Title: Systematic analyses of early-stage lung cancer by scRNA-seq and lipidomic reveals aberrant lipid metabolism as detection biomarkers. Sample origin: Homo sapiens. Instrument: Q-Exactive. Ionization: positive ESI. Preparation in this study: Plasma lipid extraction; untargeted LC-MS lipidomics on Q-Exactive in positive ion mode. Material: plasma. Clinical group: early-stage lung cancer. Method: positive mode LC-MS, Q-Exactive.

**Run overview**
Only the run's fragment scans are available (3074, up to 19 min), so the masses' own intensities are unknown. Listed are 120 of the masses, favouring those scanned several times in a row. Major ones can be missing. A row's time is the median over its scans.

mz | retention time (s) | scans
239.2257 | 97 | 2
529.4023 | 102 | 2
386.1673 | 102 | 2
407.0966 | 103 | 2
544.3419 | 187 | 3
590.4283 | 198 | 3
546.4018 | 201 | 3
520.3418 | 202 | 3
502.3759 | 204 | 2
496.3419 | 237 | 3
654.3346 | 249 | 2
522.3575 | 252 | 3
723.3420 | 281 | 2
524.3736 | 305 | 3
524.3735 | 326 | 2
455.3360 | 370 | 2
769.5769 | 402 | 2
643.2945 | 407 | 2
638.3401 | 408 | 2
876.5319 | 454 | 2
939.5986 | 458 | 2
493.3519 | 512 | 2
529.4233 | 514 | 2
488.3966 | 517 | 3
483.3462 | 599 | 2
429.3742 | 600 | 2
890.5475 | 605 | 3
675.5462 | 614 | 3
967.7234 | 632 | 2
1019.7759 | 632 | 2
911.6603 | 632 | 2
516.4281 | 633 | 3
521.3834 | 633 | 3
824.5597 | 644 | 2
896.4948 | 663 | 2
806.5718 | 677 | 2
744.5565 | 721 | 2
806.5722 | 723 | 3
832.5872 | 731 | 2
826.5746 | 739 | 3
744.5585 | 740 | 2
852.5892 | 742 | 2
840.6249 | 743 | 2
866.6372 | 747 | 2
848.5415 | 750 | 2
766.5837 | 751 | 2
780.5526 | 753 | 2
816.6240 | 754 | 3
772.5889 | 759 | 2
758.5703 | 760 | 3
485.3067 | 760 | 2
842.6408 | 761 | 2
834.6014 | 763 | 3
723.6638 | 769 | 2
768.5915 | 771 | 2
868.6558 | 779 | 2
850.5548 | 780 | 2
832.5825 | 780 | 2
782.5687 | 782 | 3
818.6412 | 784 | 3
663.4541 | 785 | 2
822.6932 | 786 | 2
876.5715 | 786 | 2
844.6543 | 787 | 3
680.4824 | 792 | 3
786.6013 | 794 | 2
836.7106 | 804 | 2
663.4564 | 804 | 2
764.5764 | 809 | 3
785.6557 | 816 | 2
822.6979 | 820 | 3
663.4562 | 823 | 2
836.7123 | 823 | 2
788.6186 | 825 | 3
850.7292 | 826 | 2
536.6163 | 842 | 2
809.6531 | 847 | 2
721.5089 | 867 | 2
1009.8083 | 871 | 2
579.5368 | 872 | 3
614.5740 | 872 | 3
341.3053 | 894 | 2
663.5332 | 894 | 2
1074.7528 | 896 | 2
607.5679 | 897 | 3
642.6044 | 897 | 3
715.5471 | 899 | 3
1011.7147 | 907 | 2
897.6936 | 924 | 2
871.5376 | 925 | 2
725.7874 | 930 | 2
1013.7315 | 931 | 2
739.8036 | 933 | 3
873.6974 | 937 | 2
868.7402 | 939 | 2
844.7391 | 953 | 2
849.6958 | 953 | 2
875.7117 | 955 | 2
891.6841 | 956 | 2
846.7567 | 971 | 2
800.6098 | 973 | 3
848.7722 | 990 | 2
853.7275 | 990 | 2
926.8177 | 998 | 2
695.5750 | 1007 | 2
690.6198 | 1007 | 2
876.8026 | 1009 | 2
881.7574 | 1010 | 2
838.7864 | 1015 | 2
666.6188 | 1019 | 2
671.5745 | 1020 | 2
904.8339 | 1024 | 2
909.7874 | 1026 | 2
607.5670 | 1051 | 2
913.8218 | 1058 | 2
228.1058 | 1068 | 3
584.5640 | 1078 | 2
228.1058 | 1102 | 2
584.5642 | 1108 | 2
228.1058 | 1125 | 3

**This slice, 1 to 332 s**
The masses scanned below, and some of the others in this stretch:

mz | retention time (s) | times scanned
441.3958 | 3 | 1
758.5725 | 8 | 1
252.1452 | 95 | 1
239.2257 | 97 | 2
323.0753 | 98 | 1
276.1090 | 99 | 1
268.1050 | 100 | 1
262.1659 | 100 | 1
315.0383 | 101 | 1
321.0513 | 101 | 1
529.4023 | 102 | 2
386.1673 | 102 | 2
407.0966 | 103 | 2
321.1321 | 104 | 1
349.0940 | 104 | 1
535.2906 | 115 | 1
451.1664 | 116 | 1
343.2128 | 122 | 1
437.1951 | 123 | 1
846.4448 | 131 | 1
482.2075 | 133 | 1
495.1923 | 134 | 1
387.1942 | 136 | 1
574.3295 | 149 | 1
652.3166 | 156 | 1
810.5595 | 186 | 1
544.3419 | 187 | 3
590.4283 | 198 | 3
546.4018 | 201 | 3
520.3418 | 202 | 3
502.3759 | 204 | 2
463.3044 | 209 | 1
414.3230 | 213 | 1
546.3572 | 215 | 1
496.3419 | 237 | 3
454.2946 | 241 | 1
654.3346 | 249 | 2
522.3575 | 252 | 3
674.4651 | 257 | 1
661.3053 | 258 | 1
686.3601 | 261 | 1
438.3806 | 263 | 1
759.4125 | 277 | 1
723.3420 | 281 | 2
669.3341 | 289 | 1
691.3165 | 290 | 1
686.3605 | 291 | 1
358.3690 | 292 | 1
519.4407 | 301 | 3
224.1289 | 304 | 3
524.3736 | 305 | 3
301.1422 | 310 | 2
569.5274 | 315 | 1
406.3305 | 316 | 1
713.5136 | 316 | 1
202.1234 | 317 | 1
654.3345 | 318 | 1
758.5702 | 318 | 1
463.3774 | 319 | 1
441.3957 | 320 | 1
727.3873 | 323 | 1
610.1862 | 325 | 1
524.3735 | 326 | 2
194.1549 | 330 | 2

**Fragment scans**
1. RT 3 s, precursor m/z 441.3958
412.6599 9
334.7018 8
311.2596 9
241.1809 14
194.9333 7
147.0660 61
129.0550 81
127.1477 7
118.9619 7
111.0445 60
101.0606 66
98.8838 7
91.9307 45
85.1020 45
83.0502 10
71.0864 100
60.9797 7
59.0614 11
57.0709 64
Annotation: C27H53O4+; most likely C27H52O4 as [M+H]+. No structure assigned. Likely class: Fatty Acyls.
Structure candidates for C27H52O4 [M+H]+, most likely first:
  CCCCCCCCCCCCCOC(=O)CCCCC(=O)OCCCCCCCC (in silico) 0.13
  none of these 0.87
Peak assignments:
  m/z 57.0709 C4H9+
  m/z 71.0864 C5H11+
  m/z 83.0502 C5H7O+
  m/z 85.1020 C6H13+
  m/z 101.0606 C5H9O2+
  m/z 111.0445 C6H7O2+
  m/z 129.0550 C6H9O3+
  m/z 147.0660 C6H11O4+
  m/z 241.1809 C14H25O3+
  m/z 311.2596 C19H35O3+ (C8H18O lost)

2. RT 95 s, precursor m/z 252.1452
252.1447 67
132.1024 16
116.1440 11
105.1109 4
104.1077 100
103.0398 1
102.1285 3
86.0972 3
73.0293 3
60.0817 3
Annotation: Tentative composition C10H22NO6+.
Peak assignments:
  m/z 104.1077 C5H14NO+ (C5H8O5 lost)
  m/z 116.1440 C7H18N+ (C3H4O6 lost)
  m/z 132.1024 C6H14NO2+ (C4H8O4 lost)
  m/z 252.1447 C10H22NO6+ precursor

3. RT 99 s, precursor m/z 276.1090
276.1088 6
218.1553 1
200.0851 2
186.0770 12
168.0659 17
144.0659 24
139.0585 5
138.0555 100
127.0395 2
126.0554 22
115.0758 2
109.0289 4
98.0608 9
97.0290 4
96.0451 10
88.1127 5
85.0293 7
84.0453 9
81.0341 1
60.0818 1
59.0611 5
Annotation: Composition C11H18NO7+; not identified further. Likely class: Organooxygen compounds.
Peak assignments:
  m/z 84.0453 C4H6NO+ (C7H12O6 lost)
  m/z 85.0293 C4H5O2+ (C7H13NO5 lost)
  m/z 88.1127 C5H14N+ (C6H4O7 lost)
  m/z 96.0451 C5H6NO+ (C6H12O6 lost)
  m/z 98.0608 C5H8NO+ (C6H10O6 lost)
  m/z 109.0289 C6H5O2+ (C5H13NO5 lost)
  m/z 126.0554 C6H8NO2+ (C5H10O5 lost)
  m/z 138.0555 C7H8NO2+ (C4H10O5 lost)
  m/z 144.0659 C6H10NO3+ (C5H8O4 lost)
  m/z 168.0659 C8H10NO3+ (C3H8O4 lost)
  m/z 186.0770 C8H12NO4+ (C3H6O3 lost)
  m/z 276.1088 C11H18NO7+ precursor

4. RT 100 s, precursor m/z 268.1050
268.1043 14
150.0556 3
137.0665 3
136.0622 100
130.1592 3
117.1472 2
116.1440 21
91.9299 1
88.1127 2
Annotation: C10H14N5O4+; most likely C10H13N5O4 as [M+H]+. No structure assigned.
Structure candidates for C10H13N5O4 [M+H]+, most likely first:
  Adenosine, Nc1ncnc2c1ncn2C1OC(CO)C(O)C1O 0.46
  2-(6-aminopurin-9-yl)-5-methoxyoxolane-3,4-diol, COC1OC(n2cnc3c(N)ncnc32)C(O)C1O 0.05
  2-(hydroxymethyl)-5-(2-imino-1H-purin-9-yl)oxolane-3,4-diol, N=c1nc2c(c[nH]1)ncn2C1OC(CO)C(O)C1O 0.04
  none of these 0.45
Peak assignments:
  m/z 136.0622 C5H6N5+ (C5H8O4 lost)
  m/z 268.1043 C10H14N5O4+ precursor

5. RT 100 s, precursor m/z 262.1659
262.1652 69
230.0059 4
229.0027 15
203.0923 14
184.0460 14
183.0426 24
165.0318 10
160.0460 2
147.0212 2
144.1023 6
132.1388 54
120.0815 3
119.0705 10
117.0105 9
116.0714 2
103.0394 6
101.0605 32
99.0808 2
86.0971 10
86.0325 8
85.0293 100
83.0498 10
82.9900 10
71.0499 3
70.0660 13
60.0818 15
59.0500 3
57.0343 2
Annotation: Lipid: CAR 5:0;O (C12H23NO5, [M+H]+).
Peak assignments:
  m/z 60.0818 C3H10N+
  m/z 70.0660 C4H8N+ (C8H16O5 lost)
  m/z 83.0498 C5H7O+ (C7H17NO4 lost)
  m/z 85.0293 C4H5O2+ (C8H19NO3 lost)
  m/z 86.0971 C5H12N+ (C7H12O5 lost)
  m/z 101.0605 C5H9O2+ (C7H15NO3 lost)
  m/z 103.0394 C4H7O3+ (C8H17NO2 lost)
  m/z 119.0705 C5H11O3+ (C7H13NO2 lost)
  m/z 132.1388 C7H18NO+ (C5H6O4 lost)
  m/z 144.1023 C7H14NO2+ (C5H10O3 lost)
  m/z 203.0923 C9H15O5+ (C3H9N lost)
  m/z 262.1652 C12H24NO5+ precursor

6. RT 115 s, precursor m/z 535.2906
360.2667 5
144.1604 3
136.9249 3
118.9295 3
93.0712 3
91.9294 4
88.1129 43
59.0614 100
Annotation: By mass alone: 88.1129 C5H14N+, 59.0614 C2H7N2+. No formula scored well. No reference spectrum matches.

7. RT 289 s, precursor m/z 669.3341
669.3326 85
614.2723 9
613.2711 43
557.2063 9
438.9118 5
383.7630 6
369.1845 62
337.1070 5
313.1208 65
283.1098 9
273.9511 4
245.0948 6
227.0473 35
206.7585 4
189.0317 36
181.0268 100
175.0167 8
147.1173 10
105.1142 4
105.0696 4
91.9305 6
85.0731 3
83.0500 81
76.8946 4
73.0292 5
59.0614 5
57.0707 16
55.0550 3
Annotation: C34H55O9P2+; most likely C34H54O9P2 as [M+H]+. No structure assigned.
Structure candidates for C34H54O9P2 [M+H]+, most likely first:
  COP(=O)(OCC1(CO)COP(=O)(Oc2ccc(C(C)(C)C)cc2C(C)(C)C)OC1)Oc1ccc(C(C)(C)C)cc1C(C)(C)C (in silico) 0.19
  none of these 0.81
Peak assignments:
  m/z 57.0707 C4H9+
  m/z 73.0292 C3H5O2+
  m/z 83.0500 C5H7O+
  m/z 147.1173 C11H15+
  m/z 175.0167 C6H8O4P+
  m/z 181.0268 C5H10O5P+
  m/z 189.0317 C7H10O4P+
  m/z 227.0473 C10H12O4P+
  m/z 245.0948 C11H18O4P+
  m/z 283.1098 C14H20O4P+
  m/z 313.1208 C15H22O5P+
  m/z 369.1845 C19H30O5P+
  m/z 613.2711 C30H47O9P2+ (C4H8 lost)
  m/z 669.3326 C34H55O9P2+ precursor

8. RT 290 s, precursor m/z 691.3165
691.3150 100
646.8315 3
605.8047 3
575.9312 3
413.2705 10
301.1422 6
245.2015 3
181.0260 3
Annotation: Appears at about the same time as scan 7, and the two masses fit one molecule, C34H54O9P2, as [M+H]+ there and [M+Na]+ here. That would make the ion C34H54NaO9P2+.

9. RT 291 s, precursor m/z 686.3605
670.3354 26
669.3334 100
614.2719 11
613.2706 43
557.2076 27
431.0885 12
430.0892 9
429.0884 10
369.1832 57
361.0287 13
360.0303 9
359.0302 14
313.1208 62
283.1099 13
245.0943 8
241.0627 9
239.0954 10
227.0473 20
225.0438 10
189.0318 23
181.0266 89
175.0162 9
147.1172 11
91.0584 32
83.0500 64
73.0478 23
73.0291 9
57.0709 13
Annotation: Appears at about the same time as scan 7, and together they fit one molecule, C34H54O9P2, as [M+H]+ there and [M+NH4]+ here. That would make the ion C34H58NO9P2+.
Peak assignments:
  m/z 57.0709 C4H9+
  m/z 73.0291 C3H5O2+
  m/z 83.0500 C5H7O+
  m/z 147.1172 C11H15+
  m/z 175.0162 C6H8O4P+
  m/z 181.0266 C5H10O5P+
  m/z 189.0318 C7H10O4P+
  m/z 225.0438 C13H7NO3+•
  m/z 227.0473 C10H12O4P+
  m/z 239.0954 C15H13NO2+•
  m/z 241.0627 C11H14O4P+
  m/z 245.0943 C11H18O4P+
  m/z 283.1099 C14H20O4P+
  m/z 313.1208 C15H22O5P+
  m/z 369.1832 C19H30O5P+
  m/z 429.0884 C18H23O8P2+
  m/z 557.2076 C26H39O9P2+ (C8H19N lost)
  m/z 613.2706 C30H47O9P2+ (C4H11N lost)
  m/z 669.3334 C34H55O9P2+ (NH3 lost)

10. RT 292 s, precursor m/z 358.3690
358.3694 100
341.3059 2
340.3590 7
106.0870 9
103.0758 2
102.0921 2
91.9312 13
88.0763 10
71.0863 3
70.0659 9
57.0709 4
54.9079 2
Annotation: Composition C22H48NO2+; not identified further.
Peak assignments:
  m/z 57.0709 C4H9+
  m/z 71.0863 C5H11+
  m/z 103.0758 C5H11O2+
  m/z 340.3590 C22H46NO+ (H2O lost)
  m/z 358.3694 C22H48NO2+ precursor

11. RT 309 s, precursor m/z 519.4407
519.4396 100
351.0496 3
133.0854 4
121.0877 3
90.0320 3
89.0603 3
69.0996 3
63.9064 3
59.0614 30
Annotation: Composition C31H60NaO4+; not identified further. This ion alone may not settle the call.

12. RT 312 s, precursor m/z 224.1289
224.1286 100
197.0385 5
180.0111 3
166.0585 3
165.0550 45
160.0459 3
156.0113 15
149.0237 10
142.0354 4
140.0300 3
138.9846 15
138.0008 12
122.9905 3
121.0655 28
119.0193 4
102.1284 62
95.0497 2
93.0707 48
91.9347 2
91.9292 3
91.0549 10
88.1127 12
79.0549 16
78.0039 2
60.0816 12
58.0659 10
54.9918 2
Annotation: Composition C12H18NO3+; not identified further.
Peak assignments:
  m/z 58.0659 C3H8N+ (C9H10O3 lost)
  m/z 60.0816 C3H10N+ (C9H8O3 lost)
  m/z 79.0549 C6H7+ (C6H11NO3 lost)
  m/z 88.1127 C5H14N+ (C7H4O3 lost)
  m/z 91.0549 C7H7+ (C5H11NO3 lost)
  m/z 93.0707 C7H9+ (C5H9NO3 lost)
  m/z 121.0655 C8H9O+ (C4H9NO2 lost)
  m/z 165.0550 C9H9O3+ (C3H9N lost)
  m/z 224.1286 C12H18NO3+ precursor

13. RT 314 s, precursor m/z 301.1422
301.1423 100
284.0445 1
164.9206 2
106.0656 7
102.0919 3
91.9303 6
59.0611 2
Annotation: Composition C16H22NaO4+; not identified further. May be an in-source fragment.

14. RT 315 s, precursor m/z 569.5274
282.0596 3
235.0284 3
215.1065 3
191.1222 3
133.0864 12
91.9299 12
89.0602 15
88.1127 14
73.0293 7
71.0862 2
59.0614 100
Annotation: Tentative composition C34H69N2O4+. This ion alone may not settle the call.
Peak assignments:
  m/z 59.0614 C2H7N2+
  m/z 73.0293 C3H5O2+
  m/z 88.1127 C5H14N+

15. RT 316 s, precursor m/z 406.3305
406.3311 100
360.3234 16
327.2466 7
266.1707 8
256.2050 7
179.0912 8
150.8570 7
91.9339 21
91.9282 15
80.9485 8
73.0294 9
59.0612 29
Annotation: Tentative composition C23H45NNaO3+. This ion alone may not settle the call.

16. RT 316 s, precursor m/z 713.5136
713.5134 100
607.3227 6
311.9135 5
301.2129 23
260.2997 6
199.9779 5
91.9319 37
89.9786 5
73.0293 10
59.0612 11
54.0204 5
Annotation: By mass alone: 73.0293 C3H5O2+, 59.0612 C2H7N2+. No formula scored well. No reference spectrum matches.

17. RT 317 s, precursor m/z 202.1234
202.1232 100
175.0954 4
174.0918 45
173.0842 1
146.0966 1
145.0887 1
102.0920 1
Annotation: Tentatively 6-ethoxy-2,4-dimethylquinoline, CCOc1ccc2nc(C)cc(C)c2c1 (C13H15NO, [M+H]+).
Structure candidates for C13H15NO [M+H]+, most likely first:
  6-ethoxy-2,4-dimethylquinoline, CCOc1ccc2nc(C)cc(C)c2c1 0.67
  none of these 0.33
Peak assignments:
  m/z 174.0918 C11H12NO+ (C2H4 lost)
  m/z 202.1232 C13H16NO+ precursor

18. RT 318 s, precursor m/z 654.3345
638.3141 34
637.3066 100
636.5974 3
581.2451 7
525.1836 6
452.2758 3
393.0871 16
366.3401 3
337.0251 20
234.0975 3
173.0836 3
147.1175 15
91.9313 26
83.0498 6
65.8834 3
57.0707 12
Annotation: Tentatively CC(C)(C)c1ccc(OP2(=O)OCC3(CO2)COP(=O)(Oc2ccc(C(C)(C)C)cc2C(C)(C)C)OC3)c(C(C)(C)C)c1 (C33H50O8P2, [M+NH4]+).
Structure candidates for C33H50O8P2 [M+NH4]+, most likely first:
  CC(C)(C)c1ccc(OP2(=O)OCC3(CO2)COP(=O)(Oc2ccc(C(C)(C)C)cc2C(C)(C)C)OC3)c(C(C)(C)C)c1 0.61
  none of these 0.39
Peak assignments:
  m/z 57.0707 C4H9+
  m/z 83.0498 C5H7O+
  m/z 147.1175 C11H15+
  m/z 337.0251 C11H15O8P2+
  m/z 393.0871 C15H23O8P2+
  m/z 525.1836 C25H35O8P2+ (C8H19N lost)
  m/z 581.2451 C29H43O8P2+ (C4H11N lost)
  m/z 637.3066 C33H51O8P2+ (NH3 lost)
  m/z 638.3141 C33H52O8P2+•

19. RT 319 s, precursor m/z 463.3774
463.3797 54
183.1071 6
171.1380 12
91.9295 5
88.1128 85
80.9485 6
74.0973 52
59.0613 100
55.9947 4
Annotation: Composition C27H52NaO4+; not identified further. This ion alone may not settle the call. Much of the strong signal is not assigned to this ion.

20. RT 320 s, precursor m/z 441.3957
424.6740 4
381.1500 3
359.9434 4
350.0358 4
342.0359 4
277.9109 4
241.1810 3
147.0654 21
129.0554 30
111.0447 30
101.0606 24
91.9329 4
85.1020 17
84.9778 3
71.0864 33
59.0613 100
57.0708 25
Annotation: C27H53O4+; most likely C27H52O4 as [M+H]+. No structure assigned. Likely class: Fatty Acyls.
Structure candidates for C27H52O4 [M+H]+, most likely first:
  CCCCCCCCCCCCCOC(=O)CCCCC(=O)OCCCCCCCC (in silico) 0.14
  none of these 0.86
Peak assignments:
  m/z 57.0708 C4H9+
  m/z 71.0864 C5H11+
  m/z 85.1020 C6H13+
  m/z 101.0606 C5H9O2+
  m/z 111.0447 C6H7O2+
  m/z 129.0554 C6H9O3+
  m/z 147.0654 C6H11O4+

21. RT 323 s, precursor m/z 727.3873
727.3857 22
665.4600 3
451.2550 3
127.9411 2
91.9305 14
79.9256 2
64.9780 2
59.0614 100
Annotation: Tentative composition C36H61N2O9P2+. This ion alone may not settle the call.
Peak assignments:
  m/z 59.0614 C2H7N2+
  m/z 727.3857 C36H61N2O9P2+ precursor

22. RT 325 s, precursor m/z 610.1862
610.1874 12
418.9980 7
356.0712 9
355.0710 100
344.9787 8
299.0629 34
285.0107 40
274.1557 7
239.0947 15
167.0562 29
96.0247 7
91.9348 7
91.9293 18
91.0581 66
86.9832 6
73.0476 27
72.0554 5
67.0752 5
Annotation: Reads as siloxane background ion.

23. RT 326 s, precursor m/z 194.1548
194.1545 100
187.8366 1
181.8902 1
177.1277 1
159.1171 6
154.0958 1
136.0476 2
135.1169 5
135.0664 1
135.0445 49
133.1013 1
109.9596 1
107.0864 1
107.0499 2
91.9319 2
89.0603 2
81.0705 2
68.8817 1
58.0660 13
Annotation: C12H20NO+; most likely C12H19NO as [M+H]+. No structure assigned.

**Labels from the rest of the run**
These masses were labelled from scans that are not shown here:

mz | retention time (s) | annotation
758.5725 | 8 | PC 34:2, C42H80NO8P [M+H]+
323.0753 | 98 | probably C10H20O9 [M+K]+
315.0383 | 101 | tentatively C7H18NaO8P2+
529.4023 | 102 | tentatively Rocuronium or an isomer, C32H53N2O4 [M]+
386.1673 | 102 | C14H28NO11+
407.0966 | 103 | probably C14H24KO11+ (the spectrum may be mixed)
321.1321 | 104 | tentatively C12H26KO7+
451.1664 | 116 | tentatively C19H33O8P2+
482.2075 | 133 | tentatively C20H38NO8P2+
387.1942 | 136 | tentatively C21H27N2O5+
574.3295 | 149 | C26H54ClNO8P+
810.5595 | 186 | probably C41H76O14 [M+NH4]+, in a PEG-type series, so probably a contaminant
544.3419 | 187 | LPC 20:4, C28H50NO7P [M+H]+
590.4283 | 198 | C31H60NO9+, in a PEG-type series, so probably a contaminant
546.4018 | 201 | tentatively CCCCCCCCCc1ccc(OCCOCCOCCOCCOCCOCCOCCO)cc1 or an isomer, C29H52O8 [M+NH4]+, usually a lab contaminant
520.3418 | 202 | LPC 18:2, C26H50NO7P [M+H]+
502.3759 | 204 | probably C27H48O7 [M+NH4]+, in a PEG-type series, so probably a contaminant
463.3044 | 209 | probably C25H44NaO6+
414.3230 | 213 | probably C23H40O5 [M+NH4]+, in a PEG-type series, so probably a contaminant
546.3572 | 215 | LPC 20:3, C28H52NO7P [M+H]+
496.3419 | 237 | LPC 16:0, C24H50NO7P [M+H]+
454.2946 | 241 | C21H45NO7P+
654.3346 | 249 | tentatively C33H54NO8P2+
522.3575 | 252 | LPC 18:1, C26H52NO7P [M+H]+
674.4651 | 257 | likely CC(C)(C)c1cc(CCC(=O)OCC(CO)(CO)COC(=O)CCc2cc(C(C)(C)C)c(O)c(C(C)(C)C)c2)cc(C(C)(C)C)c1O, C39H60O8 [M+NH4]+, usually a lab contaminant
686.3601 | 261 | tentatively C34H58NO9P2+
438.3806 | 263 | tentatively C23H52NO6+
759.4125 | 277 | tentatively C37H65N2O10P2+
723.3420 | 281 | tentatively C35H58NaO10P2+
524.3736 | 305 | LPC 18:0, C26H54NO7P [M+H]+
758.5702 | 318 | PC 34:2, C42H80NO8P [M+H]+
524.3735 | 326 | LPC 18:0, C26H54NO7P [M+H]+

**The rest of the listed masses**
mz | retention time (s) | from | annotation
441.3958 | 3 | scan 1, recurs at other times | probably C27H52O4 [M+H]+ (perhaps background, or a peak's tail)
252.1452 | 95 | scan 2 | tentatively C10H22NO6+
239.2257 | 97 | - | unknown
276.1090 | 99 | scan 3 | C11H18NO7+
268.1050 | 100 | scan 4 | probably C10H13N5O4 [M+H]+
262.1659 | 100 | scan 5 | CAR 5:0;O, C12H23NO5 [M+H]+
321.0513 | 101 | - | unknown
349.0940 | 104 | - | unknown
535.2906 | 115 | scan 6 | unknown
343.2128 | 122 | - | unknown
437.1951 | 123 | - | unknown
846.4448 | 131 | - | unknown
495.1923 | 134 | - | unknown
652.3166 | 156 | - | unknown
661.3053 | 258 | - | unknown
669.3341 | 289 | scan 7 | probably C34H54O9P2 [M+H]+
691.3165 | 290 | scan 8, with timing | probably [M+Na]+ of the molecule that gives 669.3341 (C34H54O9P2)
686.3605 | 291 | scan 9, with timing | probably [M+NH4]+ of the molecule that gives 669.3341 (C34H54O9P2)
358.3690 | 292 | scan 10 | C22H48NO2+
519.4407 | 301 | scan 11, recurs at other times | probably C31H60NaO4+ (perhaps background, or a peak's tail)
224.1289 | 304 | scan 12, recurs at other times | C12H18NO3+ (perhaps background, or a peak's tail)
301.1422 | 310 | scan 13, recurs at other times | probably C16H22NaO4+ (perhaps background, or a peak's tail)
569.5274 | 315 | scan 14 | tentatively C34H69N2O4+
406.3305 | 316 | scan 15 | tentatively C23H45NNaO3+
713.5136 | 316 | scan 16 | unknown
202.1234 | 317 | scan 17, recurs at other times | tentatively 6-ethoxy-2,4-dimethylquinoline, C13H15NO [M+H]+ (perhaps background, or a peak's tail)
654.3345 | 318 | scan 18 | tentatively CC(C)(C)c1ccc(OP2(=O)OCC3(CO2)COP(=O)(Oc2ccc(C(C)(C)C)cc2C(C)(C)C)OC3)c(C(C)(C)C)c1, C33H50O8P2 [M+NH4]+, usually a lab contaminant
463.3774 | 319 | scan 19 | probably C27H52NaO4+ (the spectrum may be mixed)
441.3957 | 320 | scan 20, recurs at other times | probably C27H52O4 [M+H]+ (perhaps background, or a peak's tail)
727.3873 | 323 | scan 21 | tentatively C36H61N2O9P2+
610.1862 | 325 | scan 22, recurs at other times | probably a siloxane background ion (perhaps background, or a peak's tail)
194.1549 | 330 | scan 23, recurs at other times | probably C12H19NO [M+H]+ (perhaps background, or a peak's tail)

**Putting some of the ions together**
- At 289 s, 3 masses probably come from one molecule, C34H54O9P2: 669.3341 [M+H]+, 691.3165 [M+Na]+ and 686.3605 [M+NH4]+.